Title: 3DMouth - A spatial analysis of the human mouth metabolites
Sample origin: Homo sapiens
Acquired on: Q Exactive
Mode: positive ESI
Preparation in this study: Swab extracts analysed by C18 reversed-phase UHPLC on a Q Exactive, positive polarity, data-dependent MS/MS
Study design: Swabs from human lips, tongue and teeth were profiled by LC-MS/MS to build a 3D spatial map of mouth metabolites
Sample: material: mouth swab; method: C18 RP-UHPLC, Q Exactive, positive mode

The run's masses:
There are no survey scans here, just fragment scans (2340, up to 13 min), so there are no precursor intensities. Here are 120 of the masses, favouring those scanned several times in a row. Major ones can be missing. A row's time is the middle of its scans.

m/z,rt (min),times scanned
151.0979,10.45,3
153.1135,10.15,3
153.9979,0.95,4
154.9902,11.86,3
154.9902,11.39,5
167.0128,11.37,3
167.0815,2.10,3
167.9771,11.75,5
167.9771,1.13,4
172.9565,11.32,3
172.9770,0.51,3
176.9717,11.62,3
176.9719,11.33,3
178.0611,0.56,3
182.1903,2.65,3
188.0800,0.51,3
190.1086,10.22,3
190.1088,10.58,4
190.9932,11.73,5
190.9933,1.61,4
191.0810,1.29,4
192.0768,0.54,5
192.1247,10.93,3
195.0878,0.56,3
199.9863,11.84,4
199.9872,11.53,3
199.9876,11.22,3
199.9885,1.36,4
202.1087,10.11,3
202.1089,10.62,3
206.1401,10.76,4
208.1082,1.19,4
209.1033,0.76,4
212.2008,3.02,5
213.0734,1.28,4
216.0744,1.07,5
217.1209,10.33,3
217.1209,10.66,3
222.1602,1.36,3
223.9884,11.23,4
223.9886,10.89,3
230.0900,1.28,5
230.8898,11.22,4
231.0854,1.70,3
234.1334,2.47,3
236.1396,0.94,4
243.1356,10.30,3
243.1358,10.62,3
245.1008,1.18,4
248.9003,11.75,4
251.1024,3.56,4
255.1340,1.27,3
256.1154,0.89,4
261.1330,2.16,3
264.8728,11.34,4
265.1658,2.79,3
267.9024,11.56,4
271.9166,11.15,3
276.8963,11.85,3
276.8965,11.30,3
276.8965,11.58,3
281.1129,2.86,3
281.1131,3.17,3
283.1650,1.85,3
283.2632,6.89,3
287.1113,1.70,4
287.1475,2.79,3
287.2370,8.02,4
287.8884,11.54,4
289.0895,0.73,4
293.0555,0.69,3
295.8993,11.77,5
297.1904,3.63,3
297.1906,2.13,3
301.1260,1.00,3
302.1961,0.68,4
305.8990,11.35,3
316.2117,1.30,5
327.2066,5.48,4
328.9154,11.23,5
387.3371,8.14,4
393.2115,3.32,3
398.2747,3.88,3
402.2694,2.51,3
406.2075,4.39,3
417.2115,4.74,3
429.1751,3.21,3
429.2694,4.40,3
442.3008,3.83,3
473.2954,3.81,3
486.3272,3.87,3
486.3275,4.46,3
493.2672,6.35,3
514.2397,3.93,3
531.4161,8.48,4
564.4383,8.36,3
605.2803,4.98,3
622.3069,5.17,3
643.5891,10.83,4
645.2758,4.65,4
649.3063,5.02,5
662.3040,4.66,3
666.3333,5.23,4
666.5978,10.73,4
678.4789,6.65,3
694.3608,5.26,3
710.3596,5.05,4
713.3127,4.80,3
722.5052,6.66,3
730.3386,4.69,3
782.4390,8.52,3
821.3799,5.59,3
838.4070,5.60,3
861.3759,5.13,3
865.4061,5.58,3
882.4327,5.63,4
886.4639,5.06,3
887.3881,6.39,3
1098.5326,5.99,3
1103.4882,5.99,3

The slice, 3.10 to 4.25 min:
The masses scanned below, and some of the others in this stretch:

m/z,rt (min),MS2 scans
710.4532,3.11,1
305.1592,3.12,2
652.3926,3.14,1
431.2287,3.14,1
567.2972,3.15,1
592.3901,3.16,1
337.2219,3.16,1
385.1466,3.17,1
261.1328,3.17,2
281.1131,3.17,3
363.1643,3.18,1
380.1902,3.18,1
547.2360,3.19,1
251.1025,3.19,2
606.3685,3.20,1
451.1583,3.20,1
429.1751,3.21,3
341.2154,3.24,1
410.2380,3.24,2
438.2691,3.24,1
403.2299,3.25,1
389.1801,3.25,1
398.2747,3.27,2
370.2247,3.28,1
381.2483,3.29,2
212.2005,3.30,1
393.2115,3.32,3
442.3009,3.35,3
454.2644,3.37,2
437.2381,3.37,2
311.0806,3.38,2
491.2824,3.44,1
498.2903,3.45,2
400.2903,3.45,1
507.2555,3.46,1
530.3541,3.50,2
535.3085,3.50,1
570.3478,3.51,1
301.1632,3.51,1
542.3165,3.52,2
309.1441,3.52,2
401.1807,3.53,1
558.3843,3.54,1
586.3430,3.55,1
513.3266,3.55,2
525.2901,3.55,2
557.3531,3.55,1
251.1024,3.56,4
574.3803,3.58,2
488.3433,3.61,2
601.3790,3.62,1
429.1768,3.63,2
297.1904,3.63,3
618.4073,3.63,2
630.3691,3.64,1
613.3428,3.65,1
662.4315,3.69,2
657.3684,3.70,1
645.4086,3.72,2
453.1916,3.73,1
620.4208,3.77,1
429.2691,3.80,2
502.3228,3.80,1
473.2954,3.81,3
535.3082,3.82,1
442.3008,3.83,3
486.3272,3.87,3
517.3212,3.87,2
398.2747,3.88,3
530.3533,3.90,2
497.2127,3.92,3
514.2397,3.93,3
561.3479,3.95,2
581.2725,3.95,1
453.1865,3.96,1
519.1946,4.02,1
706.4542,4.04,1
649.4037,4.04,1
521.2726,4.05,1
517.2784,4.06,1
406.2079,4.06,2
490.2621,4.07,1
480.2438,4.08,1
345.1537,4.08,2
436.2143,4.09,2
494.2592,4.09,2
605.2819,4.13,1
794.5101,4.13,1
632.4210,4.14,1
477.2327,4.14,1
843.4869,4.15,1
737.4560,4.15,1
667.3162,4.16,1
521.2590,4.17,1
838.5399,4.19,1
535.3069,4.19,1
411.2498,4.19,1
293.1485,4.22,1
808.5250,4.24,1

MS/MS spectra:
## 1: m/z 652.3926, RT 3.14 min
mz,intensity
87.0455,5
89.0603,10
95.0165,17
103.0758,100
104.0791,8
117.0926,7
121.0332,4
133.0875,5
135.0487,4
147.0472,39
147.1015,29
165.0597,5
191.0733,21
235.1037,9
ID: Ion formula probably C28H62NO13S+. Confidence 0.53.
Fragment ions: m/z 89.0603 C4H9O2+; m/z 95.0165 C2H7O2S+; m/z 103.0758 C5H11O2+; m/z 121.0332 C4H9O2S+; m/z 147.0472 C6H11O2S+; m/z 147.1015 C7H15O3+

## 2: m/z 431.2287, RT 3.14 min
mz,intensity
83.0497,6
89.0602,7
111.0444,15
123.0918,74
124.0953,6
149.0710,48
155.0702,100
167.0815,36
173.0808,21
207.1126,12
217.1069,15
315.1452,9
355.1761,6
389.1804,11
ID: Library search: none. Formula candidates: C22H31N4O5+ 0.21. By mass alone: 123.0918 C7H11N2+, 89.0602 C4H9O2+, 83.0497 C5H7O+.

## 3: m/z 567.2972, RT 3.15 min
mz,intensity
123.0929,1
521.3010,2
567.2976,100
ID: The ion is C24H48NaO13+. Another ion of the same compound would help confirm this.

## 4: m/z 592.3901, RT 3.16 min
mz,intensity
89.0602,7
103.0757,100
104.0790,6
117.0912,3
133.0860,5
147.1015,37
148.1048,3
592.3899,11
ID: [M+NH4]+ of C26H54O13; best candidate, uncertain: COCCOCCOCCOCCOCCOCCOCCOCCOCCOCCOCCOCCOC. Confidence 0.58. Likely class: Organooxygen compounds.
Fragment ions: m/z 89.0602 C4H9O2+; m/z 103.0757 C5H11O2+; m/z 133.0860 C6H13O3+; m/z 147.1015 C7H15O3+; m/z 592.3899 C26H58NO13+ precursor
Ranked candidates for C26H54O13 [M+NH4]+: COCCOCCOCCOCCOCCOCCOCCOCCOCCOCCOCCOCCOC (0.58); something else (0.42)

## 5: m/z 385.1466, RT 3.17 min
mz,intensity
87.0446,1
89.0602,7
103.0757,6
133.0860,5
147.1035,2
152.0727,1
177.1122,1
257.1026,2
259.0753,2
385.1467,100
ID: Ion formula probably C16H26NaO9+. Another ion of the same compound would help confirm this. Confidence 0.73.
Fragment ions: m/z 87.0446 C4H7O2+; m/z 89.0602 C4H9O2+; m/z 103.0757 C5H11O2+; m/z 133.0860 C6H13O3+; m/z 177.1122 C8H17O4+; m/z 257.1026 C12H17O6+; m/z 385.1467 C16H26NaO9+ precursor

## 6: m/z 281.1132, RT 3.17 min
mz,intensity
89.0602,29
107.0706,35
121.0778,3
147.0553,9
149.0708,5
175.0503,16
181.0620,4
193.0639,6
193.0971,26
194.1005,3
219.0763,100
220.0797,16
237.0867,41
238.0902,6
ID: The ion is C13H17N2O5+. Confidence 0.91. Likely class: Benzene and substituted derivatives. This scan alone may not settle the call.
Fragment ions: m/z 89.0602 C4H9O2+; m/z 107.0706 C4H11O3+; m/z 147.0553 C8H7N2O+; m/z 149.0708 C8H9N2O+; m/z 175.0503 C9H7N2O2+; m/z 181.0620 C8H9N2O3+; m/z 193.0971 C10H13N2O2+ (loss of C3H4O3); m/z 219.0763 C11H11N2O3+ (loss of C2H6O2); m/z 237.0867 C11H13N2O4+ (loss of C2H4O)
Ranked candidates: Cc1ccc(NC(=O)OCCO)cc1NC(=O)OCCO as [M+H-H2O]+ (0.27); C=COC(=O)Nc1cc(NC(=O)OCCO)ccc1C as [M+H]+ (in silico) (0.03); something else (0.70)

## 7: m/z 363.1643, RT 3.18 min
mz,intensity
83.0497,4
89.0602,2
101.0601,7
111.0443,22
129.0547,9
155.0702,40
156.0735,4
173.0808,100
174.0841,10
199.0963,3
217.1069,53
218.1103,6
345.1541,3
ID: [M+H]+ of C16H26O9; best candidate, uncertain: O=C(O)CCCCC(=O)OCCOCCOC(=O)CCCCC(=O)O. Confidence 0.57.
Fragment ions: m/z 101.0601 C5H9O2+; m/z 111.0443 C6H7O2+; m/z 129.0547 C6H9O3+; m/z 155.0702 C8H11O3+; m/z 173.0808 C8H13O4+; m/z 217.1069 C10H17O5+
Ranked candidates for C16H26O9 [M+H]+: O=C(O)CCCCC(=O)OCCOCCOC(=O)CCCCC(=O)O (0.57); something else (0.43)

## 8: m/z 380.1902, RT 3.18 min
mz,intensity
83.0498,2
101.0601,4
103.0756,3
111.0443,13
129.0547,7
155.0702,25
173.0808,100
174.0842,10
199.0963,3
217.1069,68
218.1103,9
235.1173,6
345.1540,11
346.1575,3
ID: Appears at about the same time as scan 7, and together they fit one molecule, C16H26O9, as [M+H]+ there and [M+NH4]+ here. Likely O=C(O)CCCCC(=O)OCCOCCOC(=O)CCCCC(=O)O (C16H26O9, [M+NH4]+). Confidence 0.78. Likely class: Carboxylic acids and derivatives.
Fragment ions: m/z 111.0443 C6H7O2+; m/z 129.0547 C6H9O3+ (*C(=O)CCCCC(=O)O); m/z 155.0702 C8H11O3+; m/z 173.0808 C8H13O4+ (*CCOC(=O)CCCCC(=O)O); m/z 217.1069 C10H17O5+ (*CCOCCOC(=O)CCCCC(=O)O); m/z 235.1173 C10H19O6+ (*OCCOCCOC(=O)CCCCC(=O)O); m/z 345.1540 C16H25O8+ (loss of H2O + NH3)
Ranked candidates for C16H26O9 [M+NH4]+: O=C(O)CCCCC(=O)OCCOCCOC(=O)CCCCC(=O)O (0.78); something else (0.22)

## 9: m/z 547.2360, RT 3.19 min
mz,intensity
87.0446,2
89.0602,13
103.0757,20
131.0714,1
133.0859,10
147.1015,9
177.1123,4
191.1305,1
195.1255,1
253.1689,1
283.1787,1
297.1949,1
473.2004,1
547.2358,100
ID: Likely formula C23H40O13 ([M+Na]+, ion C23H40NaO13+). Another ion of the same compound would help confirm this. Confidence 0.87.
Fragment ions: m/z 87.0446 C4H7O2+; m/z 89.0602 C4H9O2+; m/z 103.0757 C5H11O2+; m/z 133.0859 C6H13O3+; m/z 147.1015 C7H15O3+; m/z 177.1123 C8H17O4+; m/z 547.2358 C23H40NaO13+ precursor

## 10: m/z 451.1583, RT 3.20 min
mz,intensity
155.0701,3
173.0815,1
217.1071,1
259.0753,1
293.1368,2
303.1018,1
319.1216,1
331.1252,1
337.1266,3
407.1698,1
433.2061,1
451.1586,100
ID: Ion formula probably C21H24N4NaO6+. Another ion of the same compound would help confirm this. Confidence 0.68.
Fragment ions: m/z 155.0701 C8H11O3+; m/z 173.0815 C8H13O4+; m/z 337.1266 C16H18N4NaO3+; m/z 407.1698 C20H24N4NaO4+ (loss of CO2); m/z 451.1586 C21H24N4NaO6+ precursor

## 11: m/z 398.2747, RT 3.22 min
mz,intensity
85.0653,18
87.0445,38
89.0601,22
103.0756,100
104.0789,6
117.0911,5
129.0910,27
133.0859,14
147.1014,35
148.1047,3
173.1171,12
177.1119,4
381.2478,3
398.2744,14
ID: [M+NH4]+ of C18H36O8; best candidate, uncertain: C=CCOCCOCCOCCOCCOCCOCCOCCOC. Confidence 0.69. Likely class: Organooxygen compounds.
Fragment ions: m/z 85.0653 C5H9O+; m/z 87.0445 C4H7O2+; m/z 89.0601 C4H9O2+; m/z 103.0756 C5H11O2+; m/z 117.0911 C6H13O2+; m/z 129.0910 C7H13O2+; m/z 133.0859 C6H13O3+; m/z 147.1014 C7H15O3+; m/z 173.1171 C9H17O3+; m/z 398.2744 C18H40NO8+ precursor
Ranked candidates for C18H36O8 [M+NH4]+: C=CCOCCOCCOCCOCCOCCOCCOCCOC (0.69); something else (0.31)

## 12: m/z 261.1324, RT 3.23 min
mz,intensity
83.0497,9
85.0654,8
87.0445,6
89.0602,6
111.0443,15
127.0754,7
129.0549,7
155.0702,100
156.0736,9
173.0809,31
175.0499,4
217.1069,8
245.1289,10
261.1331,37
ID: Reads as magnesium adduct ion (MgC12H19N3O2+). Confidence 0.65.

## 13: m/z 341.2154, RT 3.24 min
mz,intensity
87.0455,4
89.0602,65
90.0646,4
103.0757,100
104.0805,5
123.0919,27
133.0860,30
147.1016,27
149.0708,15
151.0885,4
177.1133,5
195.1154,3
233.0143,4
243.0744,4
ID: [M+H]+ of C15H32O8; a weak lead is COCCOCCOCCOCCOCCOCCOCCO or something close to it. Confidence 0.52. Likely class: Organooxygen compounds.
Fragment ions: m/z 89.0602 C4H9O2+; m/z 103.0757 C5H11O2+; m/z 133.0860 C6H13O3+; m/z 147.1016 C7H15O3+; m/z 177.1133 C8H17O4+
Ranked candidates for C15H32O8 [M+H]+: COCCOCCOCCOCCOCCOCCOCCO (0.49); something else (0.51)

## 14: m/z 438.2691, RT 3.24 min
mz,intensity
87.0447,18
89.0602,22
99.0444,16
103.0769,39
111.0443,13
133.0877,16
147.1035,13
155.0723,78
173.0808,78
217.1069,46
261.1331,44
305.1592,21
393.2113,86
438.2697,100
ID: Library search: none. Formula: undetermined. Precursor loses C2H7N to 393.2113. By mass alone: 89.0602 C4H9O2+, 87.0447 C4H7O2+. Commonly read as 89.0602 (polyethylene glycol unit), though other structures fit.

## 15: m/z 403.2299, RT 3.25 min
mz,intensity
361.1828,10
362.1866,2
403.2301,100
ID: Comes out with scan 11, and the two masses fit one molecule, C18H36O8, as [M+NH4]+ there and [M+Na]+ here. That would make the ion C18H36NaO8+.
Fragment ions: m/z 361.1828 C15H30NaO8+ (loss of C3H6); m/z 403.2301 C18H36NaO8+ precursor

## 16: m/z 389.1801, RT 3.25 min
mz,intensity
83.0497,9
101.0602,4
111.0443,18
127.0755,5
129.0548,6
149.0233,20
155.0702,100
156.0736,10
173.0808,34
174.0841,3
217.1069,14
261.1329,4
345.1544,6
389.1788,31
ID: [M+H]+ of C18H28O9; best candidate, uncertain: 1,4,7,14,17-pentaoxacyclotricosane-8,13,18,23-tetrone, O=C1CCCCC(=O)OCCOC(=O)CCCCC(=O)OCCOCCO1. Confidence 0.65.
Fragment ions: m/z 83.0497 C5H7O+; m/z 111.0443 C6H7O2+; m/z 127.0755 C7H11O2+; m/z 129.0548 C6H9O3+; m/z 149.0233 C8H5O3+; m/z 155.0702 C8H11O3+; m/z 173.0808 C8H13O4+; m/z 217.1069 C10H17O5+; m/z 261.1329 C12H21O6+; m/z 345.1544 C16H25O8+ (loss of C2H4O); m/z 389.1788 C18H29O9+ precursor
Ranked candidates for C18H28O9 [M+H]+: 1,4,7,14,17-pentaoxacyclotricosane-8,13,18,23-tetrone, O=C1CCCCC(=O)OCCOC(=O)CCCCC(=O)OCCOCCO1 (0.65); something else (0.35)

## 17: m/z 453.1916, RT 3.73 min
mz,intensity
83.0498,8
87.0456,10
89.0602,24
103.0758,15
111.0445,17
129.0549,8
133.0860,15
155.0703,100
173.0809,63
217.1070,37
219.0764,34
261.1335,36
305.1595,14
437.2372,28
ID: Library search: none. Formula: undetermined. By mass alone: 89.0602 C4H9O2+, 83.0498 C5H7O+. Commonly read as 89.0602 (polyethylene glycol unit), though other structures fit.

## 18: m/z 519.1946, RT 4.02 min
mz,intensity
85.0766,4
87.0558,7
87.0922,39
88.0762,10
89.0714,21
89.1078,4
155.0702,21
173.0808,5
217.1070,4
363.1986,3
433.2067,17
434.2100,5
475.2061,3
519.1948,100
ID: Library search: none. Formula candidates: C29H31N2O5S+ 0.08. By mass alone: 89.1078 C4H13N2+, 89.0714 C3H9N2O+, 88.0762 C4H10NO+, 87.0922 C4H11N2+, 87.0558 C3H7N2O+, 85.0766 C4H9N2+.

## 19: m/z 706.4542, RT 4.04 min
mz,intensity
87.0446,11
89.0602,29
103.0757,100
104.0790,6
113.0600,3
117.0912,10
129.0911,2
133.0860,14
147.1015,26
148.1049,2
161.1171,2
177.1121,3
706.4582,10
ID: Ion formula probably C32H68NO15+. Confidence 0.78.
Fragment ions: m/z 87.0446 C4H7O2+; m/z 89.0602 C4H9O2+; m/z 103.0757 C5H11O2+; m/z 117.0912 C6H13O2+; m/z 133.0860 C6H13O3+; m/z 147.1015 C7H15O3+; m/z 706.4582 C32H68NO15+ precursor

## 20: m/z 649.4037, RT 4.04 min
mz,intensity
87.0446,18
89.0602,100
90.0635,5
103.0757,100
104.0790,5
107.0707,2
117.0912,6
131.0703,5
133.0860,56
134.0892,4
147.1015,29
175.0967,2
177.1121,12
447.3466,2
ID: Ion formula probably C29H61O15+. This scan alone may not settle the call. Confidence 0.68.
Fragment ions: m/z 87.0446 C4H7O2+; m/z 89.0602 C4H9O2+; m/z 103.0757 C5H11O2+; m/z 117.0912 C6H13O2+; m/z 131.0703 C6H11O3+; m/z 133.0860 C6H13O3+; m/z 147.1015 C7H15O3+; m/z 177.1121 C8H17O4+
Ranked candidates for C29H60O15 [M+H]+: COCCOCCOCCOCCOCCOCCOCCOCCOCCOCCOCCOCCOCCOCCO (0.42); something else (0.58)

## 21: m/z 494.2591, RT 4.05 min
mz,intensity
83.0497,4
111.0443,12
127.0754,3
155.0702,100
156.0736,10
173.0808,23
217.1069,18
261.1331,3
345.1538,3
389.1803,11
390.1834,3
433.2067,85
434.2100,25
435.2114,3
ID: Likely formula C22H36O11 ([M+NH4]+, ion C22H40NO11+). Confidence 0.89. Likely class: Carboxylic acids and derivatives.
Fragment ions: m/z 111.0443 C6H7O2+; m/z 155.0702 C8H11O3+; m/z 173.0808 C8H13O4+; m/z 217.1069 C10H17O5+; m/z 389.1803 C18H29O9+; m/z 433.2067 C20H33O10+ (loss of C2H7NO)
Ranked candidates for C22H36O11 [M+NH4]+: O=C1CCCCC(=O)OCCOCCOC(=O)CCCCC(=O)OCCOCCOCCO1 (in silico) (0.09); O=C1CCCCC(=O)OCCOC(=O)CCCCC(=O)OCCOCCOCCOCCO1 (in silico) (0.03); something else (0.88)

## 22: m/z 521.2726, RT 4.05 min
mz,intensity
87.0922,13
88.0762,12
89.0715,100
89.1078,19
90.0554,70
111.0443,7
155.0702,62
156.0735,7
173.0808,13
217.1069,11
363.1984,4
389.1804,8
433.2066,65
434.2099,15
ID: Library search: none. Formula: undetermined. By mass alone: 90.0554 C3H8NO2+, 89.1078 C4H13N2+, 89.0715 C3H9N2O+, 88.0762 C4H10NO+, 87.0922 C4H11N2+.

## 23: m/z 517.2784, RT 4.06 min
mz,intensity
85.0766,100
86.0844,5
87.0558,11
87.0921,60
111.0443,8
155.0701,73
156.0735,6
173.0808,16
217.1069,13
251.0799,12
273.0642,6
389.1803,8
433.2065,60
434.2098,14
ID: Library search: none. Formula: undetermined. By mass alone: 87.0921 C4H11N2+, 87.0558 C3H7N2O+, 85.0766 C4H9N2+.

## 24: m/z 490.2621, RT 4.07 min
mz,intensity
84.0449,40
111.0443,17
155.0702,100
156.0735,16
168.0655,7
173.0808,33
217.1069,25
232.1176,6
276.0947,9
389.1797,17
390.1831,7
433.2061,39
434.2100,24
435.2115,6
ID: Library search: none. Formula: undetermined. By mass alone: 84.0449 C4H6NO+. Commonly read as 84.0449 (glutamate or glutamine fragment), though other structures fit.

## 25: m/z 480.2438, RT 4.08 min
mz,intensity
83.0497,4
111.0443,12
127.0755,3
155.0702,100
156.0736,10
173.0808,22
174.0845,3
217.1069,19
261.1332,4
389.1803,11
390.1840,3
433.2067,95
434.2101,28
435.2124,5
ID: Ion formula probably C21H38NO11+. Confidence 0.60.
Fragment ions: m/z 111.0443 C6H7O2+; m/z 155.0702 C8H11O3+; m/z 173.0808 C8H13O4+; m/z 217.1069 C10H17O5+; m/z 389.1803 C18H29O9+ (loss of C3H9NO2); m/z 433.2067 C20H33O10+ (loss of CH5NO)

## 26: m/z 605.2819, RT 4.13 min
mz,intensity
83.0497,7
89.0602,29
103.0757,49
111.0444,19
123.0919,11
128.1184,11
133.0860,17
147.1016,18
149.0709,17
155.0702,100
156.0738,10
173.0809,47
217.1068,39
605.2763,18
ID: Ion formula probably C28H45O14+. This scan alone may not settle the call. Confidence 0.73.
Fragment ions: m/z 83.0497 C5H7O+; m/z 89.0602 C4H9O2+; m/z 103.0757 C5H11O2+; m/z 111.0444 C6H7O2+; m/z 133.0860 C6H13O3+; m/z 147.1016 C7H15O3+; m/z 155.0702 C8H11O3+; m/z 173.0809 C8H13O4+; m/z 217.1068 C10H17O5+; m/z 605.2763 C28H45O14+ precursor

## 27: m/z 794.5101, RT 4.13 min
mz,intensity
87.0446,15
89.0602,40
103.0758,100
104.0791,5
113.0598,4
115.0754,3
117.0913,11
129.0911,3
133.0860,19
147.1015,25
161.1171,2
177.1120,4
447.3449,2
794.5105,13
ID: Ion formula probably C36H76NO17+. Confidence 0.78.
Fragment ions: m/z 87.0446 C4H7O2+; m/z 89.0602 C4H9O2+; m/z 103.0758 C5H11O2+; m/z 113.0598 C6H9O2+; m/z 117.0913 C6H13O2+; m/z 133.0860 C6H13O3+; m/z 147.1015 C7H15O3+; m/z 177.1120 C8H17O4+; m/z 794.5105 C36H76NO17+ precursor
Ranked candidates for C36H72O17 [M+NH4]+: C=CCOCCOCCOCCOCCOCCOCCOCCOCCOCCOCCOCCOCCOCCOCCOCCOCCOC (0.39); C=COCCCOCCOCCOCCOCCOCCOCCOCCOCCOCCOCCOCCOCCOCCOCCOCCOC (0.06); something else (0.55)

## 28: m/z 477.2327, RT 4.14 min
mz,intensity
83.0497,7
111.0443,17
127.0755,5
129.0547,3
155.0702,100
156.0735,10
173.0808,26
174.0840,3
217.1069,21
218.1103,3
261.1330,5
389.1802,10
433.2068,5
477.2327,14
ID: Comes out with scan 21, and together they fit one molecule, C22H36O11, as [M+NH4]+ there and [M+H]+ here. The ion is then C22H37O11+.
Fragment ions: m/z 83.0497 C5H7O+; m/z 111.0443 C6H7O2+; m/z 127.0755 C7H11O2+; m/z 155.0702 C8H11O3+; m/z 173.0808 C8H13O4+; m/z 217.1069 C10H17O5+; m/z 261.1330 C12H21O6+; m/z 389.1802 C18H29O9+ (loss of C4H8O2); m/z 433.2068 C20H33O10+ (loss of C2H4O); m/z 477.2327 C22H37O11+ precursor
Ranked candidates for C22H36O11 [M+H]+: O=C1CCCCC(=O)OCCOCCOC(=O)CCCCC(=O)OCCOCCOCCO1 (in silico) (0.20); something else (0.80)

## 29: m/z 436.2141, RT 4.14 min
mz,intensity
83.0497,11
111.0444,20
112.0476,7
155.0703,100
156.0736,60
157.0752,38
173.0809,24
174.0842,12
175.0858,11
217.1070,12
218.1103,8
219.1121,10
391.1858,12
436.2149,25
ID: Reads as magnesium adduct ion (MgC16H34N3O9+). Confidence 0.76.

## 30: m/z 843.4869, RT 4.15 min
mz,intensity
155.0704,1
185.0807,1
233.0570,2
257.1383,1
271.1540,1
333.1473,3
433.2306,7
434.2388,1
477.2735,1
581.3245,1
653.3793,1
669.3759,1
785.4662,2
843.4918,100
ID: Ion formula probably C38H76NaO18+. Another ion of the same compound would help confirm this. Confidence 0.65.
Fragment ions: m/z 155.0704 C8H11O3+; m/z 185.0807 C9H13O4+; m/z 433.2306 C17H37O12+; m/z 843.4918 C38H76NaO18+ precursor

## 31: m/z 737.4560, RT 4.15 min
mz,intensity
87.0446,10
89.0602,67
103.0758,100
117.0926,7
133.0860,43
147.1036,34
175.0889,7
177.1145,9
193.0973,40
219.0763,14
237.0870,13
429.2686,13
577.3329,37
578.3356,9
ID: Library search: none. Formula: undetermined. By mass alone: 89.0602 C4H9O2+, 87.0446 C4H7O2+. Commonly read as 89.0602 (polyethylene glycol unit), though other structures fit.

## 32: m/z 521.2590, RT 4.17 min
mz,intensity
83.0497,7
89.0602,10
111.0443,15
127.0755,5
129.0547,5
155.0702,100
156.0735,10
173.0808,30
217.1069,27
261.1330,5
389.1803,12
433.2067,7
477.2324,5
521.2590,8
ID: Likely formula C24H40O12 ([M+H]+, ion C24H41O12+). Confidence 0.77. Likely class: Carboxylic acids and derivatives.
Fragment ions: m/z 83.0497 C5H7O+; m/z 89.0602 C4H9O2+; m/z 111.0443 C6H7O2+; m/z 127.0755 C7H11O2+; m/z 129.0547 C6H9O3+; m/z 155.0702 C8H11O3+; m/z 173.0808 C8H13O4+; m/z 217.1069 C10H17O5+; m/z 261.1330 C12H21O6+; m/z 389.1803 C18H29O9+; m/z 433.2067 C20H33O10+ (loss of C4H8O2); m/z 477.2324 C22H37O11+ (loss of C2H4O); m/z 521.2590 C24H41O12+ precursor

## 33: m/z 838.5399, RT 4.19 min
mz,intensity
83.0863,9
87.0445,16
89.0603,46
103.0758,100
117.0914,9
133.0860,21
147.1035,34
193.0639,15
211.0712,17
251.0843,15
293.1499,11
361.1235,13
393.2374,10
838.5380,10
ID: Likely formula C38H76O18 ([M+NH4]+, ion C38H80NO18+). Confidence 0.72.
Fragment ions: m/z 83.0863 C6H11+; m/z 87.0445 C4H7O2+; m/z 89.0603 C4H9O2+; m/z 103.0758 C5H11O2+; m/z 117.0914 C6H13O2+; m/z 133.0860 C6H13O3+; m/z 838.5380 C38H80NO18+ precursor
Ranked candidates for C38H76O18 [M+NH4]+: C=CCOCCOCCOCCOCCOCCOCCOCCOCCOCCOCCOCCOCCOCCOCCOCCOCCOCCOC (0.32); C=COCCCOCCOCCOCCOCCOCCOCCOCCOCCOCCOCCOCCOCCOCCOCCOCCOCCOC (0.05); something else (0.63)

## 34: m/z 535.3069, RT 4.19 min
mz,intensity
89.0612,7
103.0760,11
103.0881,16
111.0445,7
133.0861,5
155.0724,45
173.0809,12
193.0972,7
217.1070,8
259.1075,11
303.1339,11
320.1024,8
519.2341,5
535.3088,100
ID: Ion formula probably C24H48NaO11+. Another ion of the same compound would help confirm this.

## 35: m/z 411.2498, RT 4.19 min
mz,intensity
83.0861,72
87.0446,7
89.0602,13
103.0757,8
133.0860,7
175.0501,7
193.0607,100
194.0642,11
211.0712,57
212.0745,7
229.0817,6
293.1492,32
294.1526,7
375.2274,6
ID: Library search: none. Formula candidates: C21H35N2O6+ 0.48. By mass alone: 89.0602 C4H9O2+, 87.0446 C4H7O2+, 83.0861 C6H11+.

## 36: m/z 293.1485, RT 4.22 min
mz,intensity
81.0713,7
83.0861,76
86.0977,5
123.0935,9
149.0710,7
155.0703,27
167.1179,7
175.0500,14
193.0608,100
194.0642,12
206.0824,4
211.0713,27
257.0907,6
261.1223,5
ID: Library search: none. Formula candidates: C15H21N2O4+ 0.21. By mass alone: 83.0861 C6H11+.

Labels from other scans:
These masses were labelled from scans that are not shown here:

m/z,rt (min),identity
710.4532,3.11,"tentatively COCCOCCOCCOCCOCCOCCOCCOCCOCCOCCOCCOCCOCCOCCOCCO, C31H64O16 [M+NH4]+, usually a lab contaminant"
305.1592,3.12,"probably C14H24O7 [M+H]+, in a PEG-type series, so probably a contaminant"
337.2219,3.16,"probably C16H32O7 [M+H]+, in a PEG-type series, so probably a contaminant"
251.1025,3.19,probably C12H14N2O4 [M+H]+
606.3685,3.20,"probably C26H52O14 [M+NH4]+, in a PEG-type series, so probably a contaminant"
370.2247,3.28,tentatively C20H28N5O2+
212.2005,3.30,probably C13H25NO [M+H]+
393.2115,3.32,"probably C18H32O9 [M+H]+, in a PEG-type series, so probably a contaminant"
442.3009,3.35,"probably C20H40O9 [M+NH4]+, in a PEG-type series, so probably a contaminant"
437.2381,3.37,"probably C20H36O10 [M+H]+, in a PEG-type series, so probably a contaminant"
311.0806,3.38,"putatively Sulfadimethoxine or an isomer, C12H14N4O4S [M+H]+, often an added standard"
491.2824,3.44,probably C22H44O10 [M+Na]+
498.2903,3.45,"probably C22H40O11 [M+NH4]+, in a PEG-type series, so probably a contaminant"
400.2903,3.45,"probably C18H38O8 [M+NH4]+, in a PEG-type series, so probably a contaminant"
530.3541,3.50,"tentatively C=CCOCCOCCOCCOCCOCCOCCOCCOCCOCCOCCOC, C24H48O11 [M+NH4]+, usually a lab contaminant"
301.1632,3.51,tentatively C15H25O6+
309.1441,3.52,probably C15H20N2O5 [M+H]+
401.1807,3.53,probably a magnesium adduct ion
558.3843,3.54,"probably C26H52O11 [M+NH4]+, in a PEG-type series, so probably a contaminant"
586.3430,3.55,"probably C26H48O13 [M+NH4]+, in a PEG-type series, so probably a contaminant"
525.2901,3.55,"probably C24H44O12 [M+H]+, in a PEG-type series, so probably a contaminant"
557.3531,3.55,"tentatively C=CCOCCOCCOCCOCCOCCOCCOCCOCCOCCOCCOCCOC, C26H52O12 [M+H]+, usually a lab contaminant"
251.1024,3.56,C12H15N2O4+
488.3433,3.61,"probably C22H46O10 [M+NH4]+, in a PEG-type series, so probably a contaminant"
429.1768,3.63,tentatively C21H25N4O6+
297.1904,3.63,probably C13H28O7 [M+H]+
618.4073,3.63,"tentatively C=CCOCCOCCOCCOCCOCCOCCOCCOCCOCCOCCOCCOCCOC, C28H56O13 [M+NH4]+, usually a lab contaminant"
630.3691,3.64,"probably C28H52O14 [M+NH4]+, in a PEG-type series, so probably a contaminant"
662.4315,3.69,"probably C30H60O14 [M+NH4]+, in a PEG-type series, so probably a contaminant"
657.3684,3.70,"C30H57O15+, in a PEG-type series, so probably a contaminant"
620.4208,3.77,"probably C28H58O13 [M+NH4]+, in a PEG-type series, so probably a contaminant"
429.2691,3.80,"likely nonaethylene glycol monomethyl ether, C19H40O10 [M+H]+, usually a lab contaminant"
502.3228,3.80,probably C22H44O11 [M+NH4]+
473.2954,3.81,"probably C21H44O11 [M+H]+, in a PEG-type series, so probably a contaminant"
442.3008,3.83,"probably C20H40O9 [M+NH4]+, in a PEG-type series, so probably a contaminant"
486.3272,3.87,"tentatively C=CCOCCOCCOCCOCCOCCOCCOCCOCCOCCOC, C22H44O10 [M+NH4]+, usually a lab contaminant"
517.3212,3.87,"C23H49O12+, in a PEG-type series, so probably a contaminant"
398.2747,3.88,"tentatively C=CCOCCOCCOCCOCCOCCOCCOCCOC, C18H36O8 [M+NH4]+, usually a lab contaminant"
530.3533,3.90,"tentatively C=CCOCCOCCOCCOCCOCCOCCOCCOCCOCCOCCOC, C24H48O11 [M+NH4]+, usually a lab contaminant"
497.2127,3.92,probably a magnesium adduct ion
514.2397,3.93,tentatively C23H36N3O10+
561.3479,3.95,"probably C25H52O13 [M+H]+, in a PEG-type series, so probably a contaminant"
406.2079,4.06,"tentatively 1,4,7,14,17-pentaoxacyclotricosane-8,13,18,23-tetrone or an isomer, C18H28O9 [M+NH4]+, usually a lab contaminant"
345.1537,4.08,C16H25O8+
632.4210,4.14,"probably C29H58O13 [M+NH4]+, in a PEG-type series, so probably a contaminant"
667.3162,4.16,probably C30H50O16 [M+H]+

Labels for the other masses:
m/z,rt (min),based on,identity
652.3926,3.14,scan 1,tentatively C28H62NO13S+
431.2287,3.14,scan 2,not assigned
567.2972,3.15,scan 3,probably C24H48NaO13+
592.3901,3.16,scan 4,"tentatively COCCOCCOCCOCCOCCOCCOCCOCCOCCOCCOCCOCCOC, C26H54O13 [M+NH4]+, usually a lab contaminant"
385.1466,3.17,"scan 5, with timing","probably [M+Na]+ of the molecule that gives 380.1902 (likely O=C(O)CCCCC(=O)OCCOCCOC(=O)CCCCC(=O)O), usually a lab contaminant"
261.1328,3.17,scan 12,"probably a magnesium adduct ion, in a PEG-type series, so probably a contaminant"
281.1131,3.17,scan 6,probably C13H17N2O5+
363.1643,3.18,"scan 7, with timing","probably [M+H]+ of the molecule that gives 380.1902 (likely O=C(O)CCCCC(=O)OCCOCCOC(=O)CCCCC(=O)O), usually a lab contaminant"
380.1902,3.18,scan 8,"likely O=C(O)CCCCC(=O)OCCOCCOC(=O)CCCCC(=O)O, C16H26O9 [M+NH4]+, usually a lab contaminant"
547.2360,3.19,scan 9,probably C23H40O13 [M+Na]+
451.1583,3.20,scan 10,tentatively C21H24N4NaO6+
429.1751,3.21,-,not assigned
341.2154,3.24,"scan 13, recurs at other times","tentatively COCCOCCOCCOCCOCCOCCOCCO or an isomer, C15H32O8 [M+H]+, usually a lab contaminant (perhaps background, or a peak's tail)"
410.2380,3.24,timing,"probably [M+NH4]+ of the molecule that gives 393.2115 (C18H32O9), in a PEG-type series, so probably a contaminant"
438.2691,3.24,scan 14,not assigned
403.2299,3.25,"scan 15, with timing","probably [M+Na]+ of the molecule that gives 398.2747 (tentatively C=CCOCCOCCOCCOCCOCCOCCOCCOC), usually a lab contaminant"
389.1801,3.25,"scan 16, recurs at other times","tentatively 1,4,7,14,17-pentaoxacyclotricosane-8,13,18,23-tetrone, C18H28O9 [M+H]+, usually a lab contaminant (perhaps background, or a peak's tail)"
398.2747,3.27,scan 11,"tentatively C=CCOCCOCCOCCOCCOCCOCCOCCOC, C18H36O8 [M+NH4]+, usually a lab contaminant"
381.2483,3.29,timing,"probably [M+H]+ of the molecule that gives 398.2747 (tentatively C=CCOCCOCCOCCOCCOCCOCCOCCOC), usually a lab contaminant"
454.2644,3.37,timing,"probably [M+NH4]+ of the molecule that gives 437.2381 (C20H36O10), in a PEG-type series, so probably a contaminant"
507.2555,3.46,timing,probably [M+K]+ of the molecule that gives 491.2824 (C22H44O10)
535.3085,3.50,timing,"probably [M+Na]+ of the molecule that gives 530.3541 (tentatively C=CCOCCOCCOCCOCCOCCOCCOCCOCCOCCOCCOC), usually a lab contaminant"
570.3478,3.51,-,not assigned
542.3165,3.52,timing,"probably [M+NH4]+ of the molecule that gives 525.2901 (C24H44O12), in a PEG-type series, so probably a contaminant"
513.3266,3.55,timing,"probably [M+H]+ of the molecule that gives 530.3541 (tentatively C=CCOCCOCCOCCOCCOCCOCCOCCOCCOCCOCCOC), usually a lab contaminant"
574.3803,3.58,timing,"probably [M+NH4]+ of the molecule that gives 557.3531 (tentatively C=CCOCCOCCOCCOCCOCCOCCOCCOCCOCCOCCOCCOC), usually a lab contaminant"
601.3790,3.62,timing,"probably [M+H]+ of the molecule that gives 618.4073 (tentatively C=CCOCCOCCOCCOCCOCCOCCOCCOCCOCCOCCOCCOCCOC), usually a lab contaminant"
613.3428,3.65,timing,"probably [M+H]+ of the molecule that gives 630.3691 (C28H52O14), in a PEG-type series, so probably a contaminant"
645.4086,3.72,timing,"probably [M+H]+ of the molecule that gives 662.4315 (C30H60O14), in a PEG-type series, so probably a contaminant"
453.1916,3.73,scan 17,not assigned
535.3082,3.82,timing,"probably [M+Na]+ of the molecule that gives 530.3533 (tentatively C=CCOCCOCCOCCOCCOCCOCCOCCOCCOCCOCCOC), usually a lab contaminant"
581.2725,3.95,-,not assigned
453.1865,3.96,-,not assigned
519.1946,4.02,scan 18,not assigned
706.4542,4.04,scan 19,"tentatively C32H68NO15+, in a PEG-type series, so probably a contaminant"
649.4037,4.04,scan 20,"tentatively C29H61O15+, in a PEG-type series, so probably a contaminant"
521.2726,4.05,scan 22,not assigned
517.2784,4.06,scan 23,not assigned
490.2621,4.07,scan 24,not assigned
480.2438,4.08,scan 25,tentatively C21H38NO11+
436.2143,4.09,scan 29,probably a magnesium adduct ion
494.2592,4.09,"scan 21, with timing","probably [M+NH4]+ of the molecule that gives 477.2327 (C22H36O11), in a PEG-type series, so probably a contaminant"
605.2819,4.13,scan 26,tentatively C28H45O14+
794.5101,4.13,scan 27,tentatively C36H76NO17+
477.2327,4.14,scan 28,"probably C22H36O11 [M+H]+, in a PEG-type series, so probably a contaminant"
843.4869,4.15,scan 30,tentatively C38H76NaO18+
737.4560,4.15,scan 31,not assigned
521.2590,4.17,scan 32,"probably C24H40O12 [M+H]+, in a PEG-type series, so probably a contaminant"
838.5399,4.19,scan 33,probably C38H76O18 [M+NH4]+
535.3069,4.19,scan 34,tentatively C24H48NaO11+
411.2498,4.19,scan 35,not assigned
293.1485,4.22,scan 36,not assigned
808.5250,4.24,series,"probably an ethoxylated polymer, in a series 44.026 Da apart in neutral mass"

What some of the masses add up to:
- At 3.18 min, 3 masses probably come from one molecule, likely O=C(O)CCCCC(=O)OCCOCCOC(=O)CCCCC(=O)O (C16H26O9), usually a lab contaminant: 380.1902 [M+NH4]+, 363.1643 [M+H]+ and 385.1466 [M+Na]+.
- At 3.27 min, 3 masses probably come from one molecule, tentatively C=CCOCCOCCOCCOCCOCCOCCOCCOC (C18H36O8), usually a lab contaminant: 398.2747 [M+NH4]+, 381.2483 [M+H]+ and 403.2299 [M+Na]+.
- At 3.32 min, 2 masses probably come from one molecule, C18H32O9, in a PEG-type series, so probably a contaminant: 393.2115 [M+H]+ and 410.2380 [M+NH4]+.
- At 3.37 min, 2 masses probably come from one molecule, C20H36O10, in a PEG-type series, so probably a contaminant: 437.2381 [M+H]+ and 454.2644 [M+NH4]+.
- At 3.44 min, 2 masses probably come from one molecule, C22H44O10: 491.2824 [M+Na]+ and 507.2555 [M+K]+.
- At 3.50 min, 3 masses probably come from one molecule, tentatively C=CCOCCOCCOCCOCCOCCOCCOCCOCCOCCOCCOC (C24H48O11), usually a lab contaminant: 530.3541 [M+NH4]+, 513.3266 [M+H]+ and 535.3085 [M+Na]+.
- At 3.55 min, 2 masses probably come from one molecule, C24H44O12, in a PEG-type series, so probably a contaminant: 525.2901 [M+H]+ and 542.3165 [M+NH4]+.
- At 3.55 min, 2 masses probably come from one molecule, tentatively C=CCOCCOCCOCCOCCOCCOCCOCCOCCOCCOCCOCCOC (C26H52O12), usually a lab contaminant: 557.3531 [M+H]+ and 574.3803 [M+NH4]+.
- At 3.63 min, 2 masses probably come from one molecule, tentatively C=CCOCCOCCOCCOCCOCCOCCOCCOCCOCCOCCOCCOCCOC (C28H56O13), usually a lab contaminant: 618.4073 [M+NH4]+ and 601.3790 [M+H]+.
- At 3.64 min, 2 masses probably come from one molecule, C28H52O14, in a PEG-type series, so probably a contaminant: 630.3691 [M+NH4]+ and 613.3428 [M+H]+.
- At 3.69 min, 2 masses probably come from one molecule, C30H60O14, in a PEG-type series, so probably a contaminant: 662.4315 [M+NH4]+ and 645.4086 [M+H]+.
- At 3.90 min, 2 masses probably come from one molecule, tentatively C=CCOCCOCCOCCOCCOCCOCCOCCOCCOCCOCCOC (C24H48O11), usually a lab contaminant: 530.3533 [M+NH4]+ and 535.3082 [M+Na]+.
- At 4.14 min, 2 masses probably come from one molecule, C22H36O11, in a PEG-type series, so probably a contaminant: 477.2327 [M+H]+ and 494.2592 [M+NH4]+.